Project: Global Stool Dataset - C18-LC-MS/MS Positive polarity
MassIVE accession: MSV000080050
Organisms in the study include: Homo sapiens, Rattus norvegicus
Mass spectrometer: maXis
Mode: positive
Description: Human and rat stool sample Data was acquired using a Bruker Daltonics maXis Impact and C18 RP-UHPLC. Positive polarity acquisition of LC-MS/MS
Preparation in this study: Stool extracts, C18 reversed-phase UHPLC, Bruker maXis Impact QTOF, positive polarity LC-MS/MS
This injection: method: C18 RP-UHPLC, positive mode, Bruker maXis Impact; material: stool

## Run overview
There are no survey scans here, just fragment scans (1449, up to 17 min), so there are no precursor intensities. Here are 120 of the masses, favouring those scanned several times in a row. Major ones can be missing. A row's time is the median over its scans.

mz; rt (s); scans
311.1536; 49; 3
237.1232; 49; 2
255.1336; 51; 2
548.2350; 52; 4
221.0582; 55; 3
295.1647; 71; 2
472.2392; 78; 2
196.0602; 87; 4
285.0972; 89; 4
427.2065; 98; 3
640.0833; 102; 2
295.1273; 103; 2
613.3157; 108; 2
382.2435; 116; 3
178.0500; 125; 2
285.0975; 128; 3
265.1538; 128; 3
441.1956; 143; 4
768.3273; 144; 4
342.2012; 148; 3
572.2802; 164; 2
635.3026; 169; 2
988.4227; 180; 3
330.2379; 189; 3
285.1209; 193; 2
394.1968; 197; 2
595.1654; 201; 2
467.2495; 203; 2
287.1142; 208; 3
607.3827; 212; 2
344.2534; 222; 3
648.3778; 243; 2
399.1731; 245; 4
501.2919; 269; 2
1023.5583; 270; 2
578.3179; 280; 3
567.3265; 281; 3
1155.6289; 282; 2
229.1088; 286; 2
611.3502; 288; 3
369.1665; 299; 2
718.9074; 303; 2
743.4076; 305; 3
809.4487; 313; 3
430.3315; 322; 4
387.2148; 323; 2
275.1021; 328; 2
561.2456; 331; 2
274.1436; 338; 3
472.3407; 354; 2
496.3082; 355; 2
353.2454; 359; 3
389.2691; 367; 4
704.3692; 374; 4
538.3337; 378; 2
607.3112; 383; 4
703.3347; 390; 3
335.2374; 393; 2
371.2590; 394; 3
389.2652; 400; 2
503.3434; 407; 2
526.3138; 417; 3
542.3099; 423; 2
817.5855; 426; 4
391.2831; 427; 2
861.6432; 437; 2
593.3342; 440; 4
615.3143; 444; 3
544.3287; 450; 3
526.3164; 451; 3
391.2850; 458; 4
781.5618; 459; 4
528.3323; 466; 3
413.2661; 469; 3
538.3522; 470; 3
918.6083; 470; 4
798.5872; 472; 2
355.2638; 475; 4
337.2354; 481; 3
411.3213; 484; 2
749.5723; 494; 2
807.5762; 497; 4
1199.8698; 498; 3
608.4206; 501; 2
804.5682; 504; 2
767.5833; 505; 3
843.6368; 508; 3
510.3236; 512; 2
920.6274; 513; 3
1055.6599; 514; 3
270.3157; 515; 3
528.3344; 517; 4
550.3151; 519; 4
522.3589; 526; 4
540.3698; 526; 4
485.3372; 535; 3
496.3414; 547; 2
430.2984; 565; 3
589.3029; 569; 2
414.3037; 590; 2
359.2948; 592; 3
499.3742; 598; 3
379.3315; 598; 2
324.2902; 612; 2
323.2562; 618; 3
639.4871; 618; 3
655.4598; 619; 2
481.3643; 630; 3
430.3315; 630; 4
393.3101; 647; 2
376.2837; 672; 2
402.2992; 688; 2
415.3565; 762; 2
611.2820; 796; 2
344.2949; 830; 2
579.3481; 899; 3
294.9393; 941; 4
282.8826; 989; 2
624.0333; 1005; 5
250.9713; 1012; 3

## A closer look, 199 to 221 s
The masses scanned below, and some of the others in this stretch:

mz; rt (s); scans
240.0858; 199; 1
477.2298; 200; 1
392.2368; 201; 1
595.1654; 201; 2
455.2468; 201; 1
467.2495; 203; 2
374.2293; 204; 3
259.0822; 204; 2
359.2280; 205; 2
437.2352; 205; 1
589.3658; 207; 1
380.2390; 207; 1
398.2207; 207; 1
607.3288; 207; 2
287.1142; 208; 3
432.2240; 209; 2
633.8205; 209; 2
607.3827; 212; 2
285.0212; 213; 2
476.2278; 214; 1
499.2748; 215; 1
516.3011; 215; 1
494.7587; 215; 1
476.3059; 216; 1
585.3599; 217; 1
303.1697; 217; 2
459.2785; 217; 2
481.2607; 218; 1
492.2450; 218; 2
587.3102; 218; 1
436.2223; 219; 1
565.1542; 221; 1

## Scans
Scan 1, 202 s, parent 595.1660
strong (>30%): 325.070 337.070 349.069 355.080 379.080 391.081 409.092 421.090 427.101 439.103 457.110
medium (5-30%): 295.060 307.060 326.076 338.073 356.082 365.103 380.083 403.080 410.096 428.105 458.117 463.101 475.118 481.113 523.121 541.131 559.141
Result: [M+H]+, C27H30O15, O=c1cc(-c2ccc(O)cc2)oc2c(C3OC(CO)C(O)C(O)C3O)c(O)c(C3OC(CO)C(O)C(O)C3O)c(O)c12, Vicenin 2 [level 2] Ambiguous: 5,7-dihydroxy-3-(4-hydroxyphenyl)-6,8-bis[3,4,5-trihydroxy-6-(hydroxymethyl)oxan-2-yl]chromen-4-one (O=c1c(-c2ccc(O)cc2)coc2c(C3OC(CO)C(O)C(O)C3O)c(O)c(C3OC(CO)C(O)C(O)C3O)c(O)c12) fits too.
Annotated peaks:
- m/z 559.141 C27H27O13+ loss of 2 H2O
- m/z 541.131 C27H25O12+ loss of 3 H2O
- m/z 523.121 C27H23O11+
- m/z 475.118 C23H23O11+
- m/z 463.101 C25H19O9+
- m/z 457.110 C23H21O10+
- m/z 439.103 C16H23O14+
- m/z 427.101 C22H19O9+
- m/z 365.103 C21H17O6+
- m/z 355.080 C19H15O7+
- m/z 337.070 C19H13O6+
- m/z 325.070 C18H13O6+
- m/z 307.060 C18H11O5+
- m/z 295.060 C17H11O5+

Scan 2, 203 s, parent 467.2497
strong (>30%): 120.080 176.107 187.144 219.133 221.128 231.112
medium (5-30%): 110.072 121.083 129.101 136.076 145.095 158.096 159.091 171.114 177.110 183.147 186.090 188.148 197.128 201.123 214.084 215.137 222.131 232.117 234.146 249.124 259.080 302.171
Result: C22H35N4O7+; most likely C22H34N4O7 as [M+H]+. No structure assigned. Confidence 0.90.
Ranked candidates for C22H34N4O7 [M+H]+:
- CC(C)CC(NC(=O)C(NC(=O)C(N)Cc1ccccc1)C(C)O)C(=O)NC(CO)C(=O)O (in silico) 6%
- CCC(C)C(NC(=O)C(NC(=O)C(N)Cc1ccccc1)C(C)O)C(=O)NC(CO)C(=O)O (in silico) 4%
- something else 90%
Annotated peaks:
- m/z 259.080 C11H15O7+
- m/z 231.112 C13H15N2O2+
- m/z 221.128 C12H17N2O2+
- m/z 219.133 C9H19N2O4+
- m/z 215.137 C10H19N2O3+
- m/z 201.123 C9H17N2O3+
- m/z 197.128 C10H17N2O2+
- m/z 187.144 C9H19N2O2+
- m/z 186.090 C12H12NO+
- m/z 183.147 C10H19N2O+
- m/z 176.107 C11H14NO+
- m/z 171.114 C8H15N2O2+
- m/z 159.091 C10H11N2+
- m/z 158.096 C11H12N+
- m/z 145.095 C6H13N2O2+
- m/z 136.076 C8H10NO+
- m/z 129.101 C6H13N2O+
- m/z 120.080 C8H10N+
- m/z 110.072 C5H8N3+

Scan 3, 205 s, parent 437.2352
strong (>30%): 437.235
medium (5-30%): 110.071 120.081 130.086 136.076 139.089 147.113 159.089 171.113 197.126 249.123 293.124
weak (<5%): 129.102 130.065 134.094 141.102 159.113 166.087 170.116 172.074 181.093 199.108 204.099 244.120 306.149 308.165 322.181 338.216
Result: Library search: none. Formula: undetermined. Low-mass fragments fit 130.065 C9H8N+, 120.081 C8H10N+. Possible markers: 130.065 (indole methylene), 120.081 (phenylalanine immonium).

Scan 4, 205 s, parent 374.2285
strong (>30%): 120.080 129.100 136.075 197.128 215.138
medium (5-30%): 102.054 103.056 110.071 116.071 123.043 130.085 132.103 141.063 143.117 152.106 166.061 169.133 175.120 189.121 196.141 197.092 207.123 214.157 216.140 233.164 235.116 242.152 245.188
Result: Tentative composition C17H32N3O6+. A better scan would help confirm this. Confidence 0.51.
Ranked candidates for C17H31N3O6 [M+H]+:
- Glu-Leu-Leu, CC(C)CC(NC(=O)C(CC(C)C)NC(=O)C(N)CCC(=O)O)C(=O)O 5%
- Glu-Leu-Ile, CCC(C)C(NC(=O)C(CC(C)C)NC(=O)C(N)CCC(=O)O)C(=O)O 3%
- CC(C)CC(NC(=O)C(CC(C)C)NC(=O)CCC(N)C(=O)O)C(=O)O 3%
- Glu-Ile-Leu, CCC(C)C(NC(=O)C(N)CCC(=O)O)C(=O)NC(CC(C)C)C(=O)O 3%
- something else 86%
Annotated peaks:
- m/z 242.152 C16H20NO+
- m/z 235.116 C10H19O6+
- m/z 233.164 C14H21N2O+
- m/z 215.138 C10H19N2O3+
- m/z 214.157 C15H20N+
- m/z 207.123 C9H19O5+
- m/z 197.128 C10H17N2O2+
- m/z 197.092 C9H13N2O3+
- m/z 189.121 C8H17N2O3+
- m/z 169.133 C9H17N2O+
- m/z 166.061 C7H8N3O2+
- m/z 152.106 C9H14NO+
- m/z 143.117 C7H15N2O+
- m/z 136.075 C8H10NO+
- m/z 132.103 C6H14NO2+
- m/z 130.085 C6H12NO2+
- m/z 129.100 C6H13N2O+
- m/z 123.043 C7H7O2+
- m/z 120.080 C8H10N+
- m/z 116.071 C5H10NO2+
- m/z 110.071 C5H8N3+
- m/z 102.054 C4H8NO2+

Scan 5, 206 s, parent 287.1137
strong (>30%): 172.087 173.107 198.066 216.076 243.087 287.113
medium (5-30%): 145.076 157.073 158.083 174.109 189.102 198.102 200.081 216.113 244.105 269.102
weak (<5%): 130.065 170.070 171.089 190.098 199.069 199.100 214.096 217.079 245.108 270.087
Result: Likely 10-(2-hydroxyethyl)-7,8-dimethylbenzo[g]pteridine-2,4-dione, Cc1cc2nc3c(=O)[nH]c(=O)nc-3n(CCO)c2cc1C (C14H14N4O3, [M+H]+). Confidence 0.77.
Ranked candidates for C14H14N4O3 [M+H]+:
- 10-(2-hydroxyethyl)-7,8-dimethylbenzo[g]pteridine-2,4-dione, Cc1cc2nc3c(=O)[nH]c(=O)nc-3n(CCO)c2cc1C 77%
- something else 23%
Annotated peaks:
- m/z 287.113 C14H15N4O3+ (precursor)
- m/z 270.087 C14H12N3O3+ loss of NH3
- m/z 269.102 C14H13N4O2+ loss of H2O
- m/z 244.105 C13H14N3O2+ loss of HNCO
- m/z 243.087 C12H11N4O2+ loss of C2H4O
- m/z 216.113 C12H14N3O+ loss of C2HNO2
- m/z 216.076 C11H10N3O2+ loss of C3H5NO
- m/z 214.096 C12H12N3O+ loss of C2H3NO2
- m/z 200.081 C11H10N3O+ loss of C3H5NO2
- m/z 198.102 C12H12N3+ loss of C2H3NO3
- m/z 198.066 C11H8N3O+ loss of C3H7NO2
- m/z 190.098 C10H12N3O+ loss of C4H3NO2
- m/z 189.102 C11H13N2O+ loss of C3H2N2O2
- m/z 173.107 C11H13N2+
- m/z 172.087 C10H10N3+
- m/z 170.070 C10H8N3+
- m/z 145.076 C9H9N2+

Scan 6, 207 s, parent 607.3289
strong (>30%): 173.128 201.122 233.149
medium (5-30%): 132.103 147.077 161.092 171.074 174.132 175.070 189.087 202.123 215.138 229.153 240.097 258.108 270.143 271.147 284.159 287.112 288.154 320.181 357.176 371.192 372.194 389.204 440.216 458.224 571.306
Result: C25H47N6O11+; most likely C25H46N6O11 as [M+H]+. No structure assigned. Confidence 0.98.
Annotated peaks:
- m/z 571.306 C25H43N6O9+ loss of 2 H2O
- m/z 372.194 C13H30N3O9+
- m/z 320.181 C13H26N3O6+
- m/z 288.154 C12H22N3O5+
- m/z 284.159 C13H22N3O4+
- m/z 270.143 C12H20N3O4+
- m/z 258.108 C10H16N3O5+
- m/z 240.097 C10H14N3O4+
- m/z 229.153 C11H21N2O3+
- m/z 215.138 C10H19N2O3+
- m/z 201.122 C9H17N2O3+
- m/z 173.128 C8H17N2O2+
- m/z 161.092 C6H13N2O3+
- m/z 147.077 C5H11N2O3+
- m/z 132.103 C6H14NO2+

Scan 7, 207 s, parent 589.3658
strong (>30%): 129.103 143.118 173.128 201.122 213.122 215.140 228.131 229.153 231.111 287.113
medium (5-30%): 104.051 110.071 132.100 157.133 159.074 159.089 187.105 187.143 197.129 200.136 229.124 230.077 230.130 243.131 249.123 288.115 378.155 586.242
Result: Tentative composition C30H49N6O6+. Another ion of the same compound would help confirm this. Confidence 0.67.
Annotated peaks:
- m/z 287.113 C14H15N4O3+
- m/z 249.123 C13H17N2O3+
- m/z 243.131 C6H19N4O6+
- m/z 231.111 C13H15N2O2+
- m/z 230.077 C8H12N3O5+
- m/z 229.153 C11H21N2O3+
- m/z 213.122 C10H17N2O3+
- m/z 201.122 C9H17N2O3+
- m/z 197.129 C10H17N2O2+
- m/z 187.143 C9H19N2O2+
- m/z 173.128 C8H17N2O2+
- m/z 157.133 C8H17N2O+
- m/z 143.118 C7H15N2O+
- m/z 132.100 C6H14NO2+
- m/z 129.103 C6H13N2O+
- m/z 110.071 C5H8N3+

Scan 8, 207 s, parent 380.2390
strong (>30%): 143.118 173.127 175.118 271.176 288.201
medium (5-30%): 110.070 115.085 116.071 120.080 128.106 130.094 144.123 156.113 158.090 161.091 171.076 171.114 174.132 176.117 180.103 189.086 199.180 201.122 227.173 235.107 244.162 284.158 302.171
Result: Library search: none. Formula: undetermined. Low-mass fragments fit 116.071 C5H10NO2+, 115.085 C5H11N2O+.

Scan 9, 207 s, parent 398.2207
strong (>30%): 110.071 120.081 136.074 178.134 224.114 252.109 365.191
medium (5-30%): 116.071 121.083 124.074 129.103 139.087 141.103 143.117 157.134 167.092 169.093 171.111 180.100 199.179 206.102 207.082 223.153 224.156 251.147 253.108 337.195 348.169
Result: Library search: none. Formula: undetermined. Low-mass fragments fit 141.103 C7H13N2O+, 129.103 C6H13N2O+, 120.081 C8H10N+, 116.071 C5H10NO2+. Possible markers: 120.081 (phenylalanine immonium).

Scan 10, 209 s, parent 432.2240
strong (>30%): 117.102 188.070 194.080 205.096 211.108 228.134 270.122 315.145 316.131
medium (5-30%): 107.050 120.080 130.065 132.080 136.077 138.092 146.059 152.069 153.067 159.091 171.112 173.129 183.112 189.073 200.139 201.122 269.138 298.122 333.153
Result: Likely CC(C)C(N)C(=O)NC(CCC(N)=O)C(=O)NC(Cc1c[nH]c2ccccc12)C(=O)O or a close isomer (C21H29N5O5, [M+H]+). Confidence 0.76.
Annotated peaks:
- m/z 333.153 C16H21N4O4+ loss of C5H9NO
- m/z 315.145 C16H19N4O3+
- m/z 270.122 C15H16N3O2+
- m/z 228.134 C10H18N3O3+
- m/z 211.108 C10H15N2O3+
- m/z 205.096 C11H13N2O2+
- m/z 201.122 C9H17N2O3+
- m/z 200.139 C9H18N3O2+
- m/z 194.080 C10H12NO3+
- m/z 188.070 C11H10NO2+
- m/z 183.112 C9H15N2O2+
- m/z 173.129 C8H17N2O2+
- m/z 171.112 C8H15N2O2+
- m/z 159.091 C10H11N2+
- m/z 153.067 C7H9N2O2+
- m/z 152.069 C8H10NO2+
- m/z 146.059 C9H8NO+
- m/z 138.092 C8H12NO+
- m/z 132.080 C9H10N+
- m/z 130.065 C9H8N+
- m/z 120.080 C8H10N+
- m/z 117.102 C5H13N2O+
- m/z 107.050 C7H7O+

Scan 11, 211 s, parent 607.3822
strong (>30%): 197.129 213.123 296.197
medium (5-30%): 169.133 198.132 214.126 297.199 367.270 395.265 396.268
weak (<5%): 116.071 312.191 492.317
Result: [M+H]+ of C30H50N6O7; a weak lead is CC(C)C(NC(=O)C1CCCN1)C(=O)NC(C(=O)NC(C(=O)N1CCCC1C(=O)N1CCCC1C(=O)O)C(C)C)C(C)C or something close to it. Confidence 0.65.
Annotated peaks:
- m/z 312.191 C15H26N3O4+
- m/z 213.123 C10H17N2O3+
- m/z 197.129 C10H17N2O2+
- m/z 169.133 C9H17N2O+
- m/z 116.071 C5H10NO2+

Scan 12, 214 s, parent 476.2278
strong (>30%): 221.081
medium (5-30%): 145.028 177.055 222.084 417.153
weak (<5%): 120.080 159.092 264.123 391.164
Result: Tentative composition C25H34NO8+. Confidence 0.62.
Annotated peaks:
- m/z 417.153 C22H25O8+ loss of C3H9N
- m/z 221.081 C12H13O4+
- m/z 177.055 C10H9O3+
- m/z 145.028 C9H5O2+
- m/z 120.080 C8H10N+

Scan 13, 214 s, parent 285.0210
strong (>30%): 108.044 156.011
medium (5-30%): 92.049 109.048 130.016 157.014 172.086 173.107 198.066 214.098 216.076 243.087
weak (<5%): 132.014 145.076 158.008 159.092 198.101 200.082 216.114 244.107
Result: Likely Sulfaclozine, Nc1ccc(S(=O)(=O)Nc2cncc(Cl)n2)cc1 or a close isomer (C10H9ClN4O2S, [M+H]+). Confidence 0.89. Class: Benzene and substituted derivatives.
Ranked candidates for C10H9ClN4O2S [M+H]+:
- Sulfaclozine, Nc1ccc(S(=O)(=O)Nc2cncc(Cl)n2)cc1 38%
- Sulfachloropyridazine, Nc1ccc(S(=O)(=O)Nc2ccc(Cl)nn2)cc1 24%
- sulfachlorpyrazine, Nc1ccc(S(=O)(=O)Nc2cnc(Cl)cn2)cc1 6%
- something else 32%
Annotated peaks:
- m/z 172.086 C10H10N3+
- m/z 156.011 C6H6NO2S+
- m/z 145.076 C9H9N2+
- m/z 130.016 C4H5ClN3+
- m/z 108.044 C6H6NO+
- m/z 92.049 C6H6N+

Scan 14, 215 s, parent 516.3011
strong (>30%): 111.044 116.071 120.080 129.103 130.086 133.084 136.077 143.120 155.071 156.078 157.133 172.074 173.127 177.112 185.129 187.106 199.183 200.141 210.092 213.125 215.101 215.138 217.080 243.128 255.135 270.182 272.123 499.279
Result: Tentative composition C22H46NO12+. A better scan would help confirm this.

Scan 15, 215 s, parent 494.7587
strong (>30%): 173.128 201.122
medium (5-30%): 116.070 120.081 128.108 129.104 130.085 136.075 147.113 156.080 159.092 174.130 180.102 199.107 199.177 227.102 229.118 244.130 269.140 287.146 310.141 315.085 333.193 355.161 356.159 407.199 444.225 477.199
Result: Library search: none. Formula: undetermined. Low-mass fragments fit 128.108 C7H14NO+, 120.081 C8H10N+, 116.070 C5H10NO2+.

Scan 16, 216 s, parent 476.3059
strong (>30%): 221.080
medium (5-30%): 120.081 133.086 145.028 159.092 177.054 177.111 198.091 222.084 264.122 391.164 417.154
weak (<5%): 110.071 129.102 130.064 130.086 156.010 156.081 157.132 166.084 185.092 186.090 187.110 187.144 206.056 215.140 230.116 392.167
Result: Tentatively decaethylene glycol, OCCOCCOCCOCCOCCOCCOCCOCCOCCOCCO (C20H42O11, [M+NH4]+). Confidence 0.62.
Ranked candidates for C20H42O11 [M+NH4]+:
- decaethylene glycol, OCCOCCOCCOCCOCCOCCOCCOCCOCCOCCO 62%
- CCOC(O)COCCOCCOCCOCCOCCOCCOCCOCCO 3%
- something else 35%
Annotated peaks:
- m/z 230.116 C14H16NO2+
- m/z 221.080 C12H13O4+
- m/z 215.140 C15H19O+
- m/z 198.091 C13H12NO+
- m/z 177.111 C8H17O4+
- m/z 177.054 C10H9O3+
- m/z 145.028 C9H5O2+
- m/z 133.086 C6H13O3+

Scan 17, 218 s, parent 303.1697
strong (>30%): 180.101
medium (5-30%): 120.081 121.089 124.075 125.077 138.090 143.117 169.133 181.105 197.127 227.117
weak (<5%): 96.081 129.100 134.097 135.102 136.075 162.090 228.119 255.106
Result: C17H23N2O3+; most likely C17H22N2O3 as [M+H]+. No structure assigned. A better scan would help confirm this. Confidence 0.77.
Annotated peaks:
- m/z 227.117 C14H15N2O+ loss of C3H8O2
- m/z 197.127 C10H17N2O2+
- m/z 180.101 C10H14NO2+
- m/z 169.133 C9H17N2O+
- m/z 143.117 C7H15N2O+
- m/z 138.090 C8H12NO+
- m/z 124.075 C7H10NO+
- m/z 120.081 C8H10N+

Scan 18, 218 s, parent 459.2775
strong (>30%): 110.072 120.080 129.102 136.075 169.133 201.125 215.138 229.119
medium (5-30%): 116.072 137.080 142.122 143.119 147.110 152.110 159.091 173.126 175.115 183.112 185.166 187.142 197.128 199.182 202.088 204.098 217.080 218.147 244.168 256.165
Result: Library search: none. Formula: undetermined. Low-mass fragments fit 143.119 C7H15N2O+, 116.072 C5H10NO2+.

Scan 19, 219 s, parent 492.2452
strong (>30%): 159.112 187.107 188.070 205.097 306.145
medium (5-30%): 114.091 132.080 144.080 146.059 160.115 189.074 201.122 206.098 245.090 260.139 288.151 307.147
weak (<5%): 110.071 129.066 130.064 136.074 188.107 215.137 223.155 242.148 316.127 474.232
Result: C23H34N5O7+; most likely C23H33N5O7 as [M+H]+. No structure assigned. Confidence 0.97.
Ranked candidates for C23H33N5O7 [M+H]+:
- CC(C)C(NC(=O)C(N)CO)C(=O)NC(C(=O)NC(Cc1c[nH]c2ccccc12)C(=O)O)C(C)O (in silico) 18%
- something else 82%
Annotated peaks:
- m/z 288.151 C7H22N5O7+
- m/z 260.139 C14H18N3O2+
- m/z 245.090 C13H13N2O3+
- m/z 215.137 C10H19N2O3+
- m/z 205.097 C11H13N2O2+
- m/z 201.122 C9H17N2O3+
- m/z 188.107 C12H14NO+
- m/z 188.070 C11H10NO2+
- m/z 187.107 C8H15N2O3+
- m/z 159.112 C7H15N2O2+
- m/z 146.059 C9H8NO+
- m/z 144.080 C10H10N+
- m/z 132.080 C9H10N+
- m/z 130.064 C9H8N+
- m/z 114.091 C6H12NO+

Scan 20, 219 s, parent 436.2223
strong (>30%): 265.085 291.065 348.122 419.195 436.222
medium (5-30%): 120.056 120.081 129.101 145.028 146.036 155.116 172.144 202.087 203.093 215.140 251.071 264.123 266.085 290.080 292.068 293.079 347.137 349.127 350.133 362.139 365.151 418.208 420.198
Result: C25H30N3O4+; most likely C25H29N3O4 as [M+H]+. No structure assigned. Confidence 0.97.
Ranked candidates for C25H29N3O4 [M+H]+:
- Cadabicine, O=C1C=Cc2ccc(O)c(c2)Oc2ccc(cc2)C=CC(=O)NCCCNCCCCN1 28%
- O=C1C=Cc2ccc(cc2)Oc2cc(ccc2O)C=CC(=O)NCCCNCCCCN1 (in silico) 8%
- something else 64%
Annotated peaks:
- m/z 436.222 C25H30N3O4+ (precursor)
- m/z 419.195 C25H27N2O4+ loss of NH3
- m/z 418.208 C25H28N3O3+ loss of H2O
- m/z 362.139 C22H20NO4+ loss of C3H10N2
- m/z 348.122 C21H18NO4+ loss of C4H12N2
- m/z 347.137 C21H19N2O3+ loss of C4H11NO
- m/z 293.079 C18H13O4+
- m/z 291.065 C18H11O4+
- m/z 290.080 C18H12NO3+
- m/z 265.085 C17H13O3+
- m/z 264.123 C14H18NO4+
- m/z 251.071 C16H11O3+
- m/z 202.087 C12H12NO2+
- m/z 172.144 C8H18N3O+
- m/z 155.116 C8H15N2O+
- m/z 145.028 C9H5O2+
- m/z 129.101 C6H13N2O+
- m/z 120.081 C8H10N+
- m/z 120.056 C6H6N3+

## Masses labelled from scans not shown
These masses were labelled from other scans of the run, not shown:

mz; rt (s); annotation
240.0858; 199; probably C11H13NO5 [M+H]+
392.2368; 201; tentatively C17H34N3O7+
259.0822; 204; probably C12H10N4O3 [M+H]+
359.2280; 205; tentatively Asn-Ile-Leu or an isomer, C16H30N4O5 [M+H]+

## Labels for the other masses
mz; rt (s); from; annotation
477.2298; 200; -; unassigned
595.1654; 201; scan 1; putatively Vicenin 2 or an isomer, C27H30O15 [M+H]+
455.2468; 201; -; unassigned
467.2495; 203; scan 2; probably C22H34N4O7 [M+H]+
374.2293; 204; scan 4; tentatively C17H32N3O6+
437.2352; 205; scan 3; unassigned
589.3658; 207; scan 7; tentatively C30H49N6O6+
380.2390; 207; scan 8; unassigned
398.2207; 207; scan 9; unassigned
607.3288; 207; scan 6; probably C25H46N6O11 [M+H]+
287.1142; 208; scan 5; likely 10-(2-hydroxyethyl)-7,8-dimethylbenzo[g]pteridine-2,4-dione, C14H14N4O3 [M+H]+
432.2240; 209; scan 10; likely CC(C)C(N)C(=O)NC(CCC(N)=O)C(=O)NC(Cc1c[nH]c2ccccc12)C(=O)O or an isomer, C21H29N5O5 [M+H]+
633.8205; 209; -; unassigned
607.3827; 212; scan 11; tentatively CC(C)C(NC(=O)C1CCCN1)C(=O)NC(C(=O)NC(C(=O)N1CCCC1C(=O)N1CCCC1C(=O)O)C(C)C)C(C)C or an isomer, C30H50N6O7 [M+H]+
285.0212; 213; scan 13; likely Sulfaclozine or an isomer, C10H9ClN4O2S [M+H]+, often an added standard
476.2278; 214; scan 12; tentatively C25H34NO8+
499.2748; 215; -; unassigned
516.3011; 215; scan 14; tentatively C22H46NO12+, in a PEG-type series, so probably a contaminant
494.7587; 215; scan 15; unassigned
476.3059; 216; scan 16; tentatively decaethylene glycol, C20H42O11 [M+NH4]+, usually a lab contaminant
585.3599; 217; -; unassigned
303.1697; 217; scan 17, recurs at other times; probably C17H22N2O3 [M+H]+ (perhaps background, or a peak's tail)
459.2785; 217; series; likely an ethoxylated polymer, one of a series with steps of C2H4O
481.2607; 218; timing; probably [M+Na]+ of the molecule that gives 476.3059 (tentatively decaethylene glycol), usually a lab contaminant
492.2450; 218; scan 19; probably C23H33N5O7 [M+H]+
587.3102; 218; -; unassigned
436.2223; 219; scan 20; probably C25H29N3O4 [M+H]+
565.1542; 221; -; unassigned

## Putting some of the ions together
- At 216 s, 2 masses probably come from one molecule, tentatively decaethylene glycol (C20H42O11), usually a lab contaminant: 476.3059 [M+NH4]+ and 481.2607 [M+Na]+.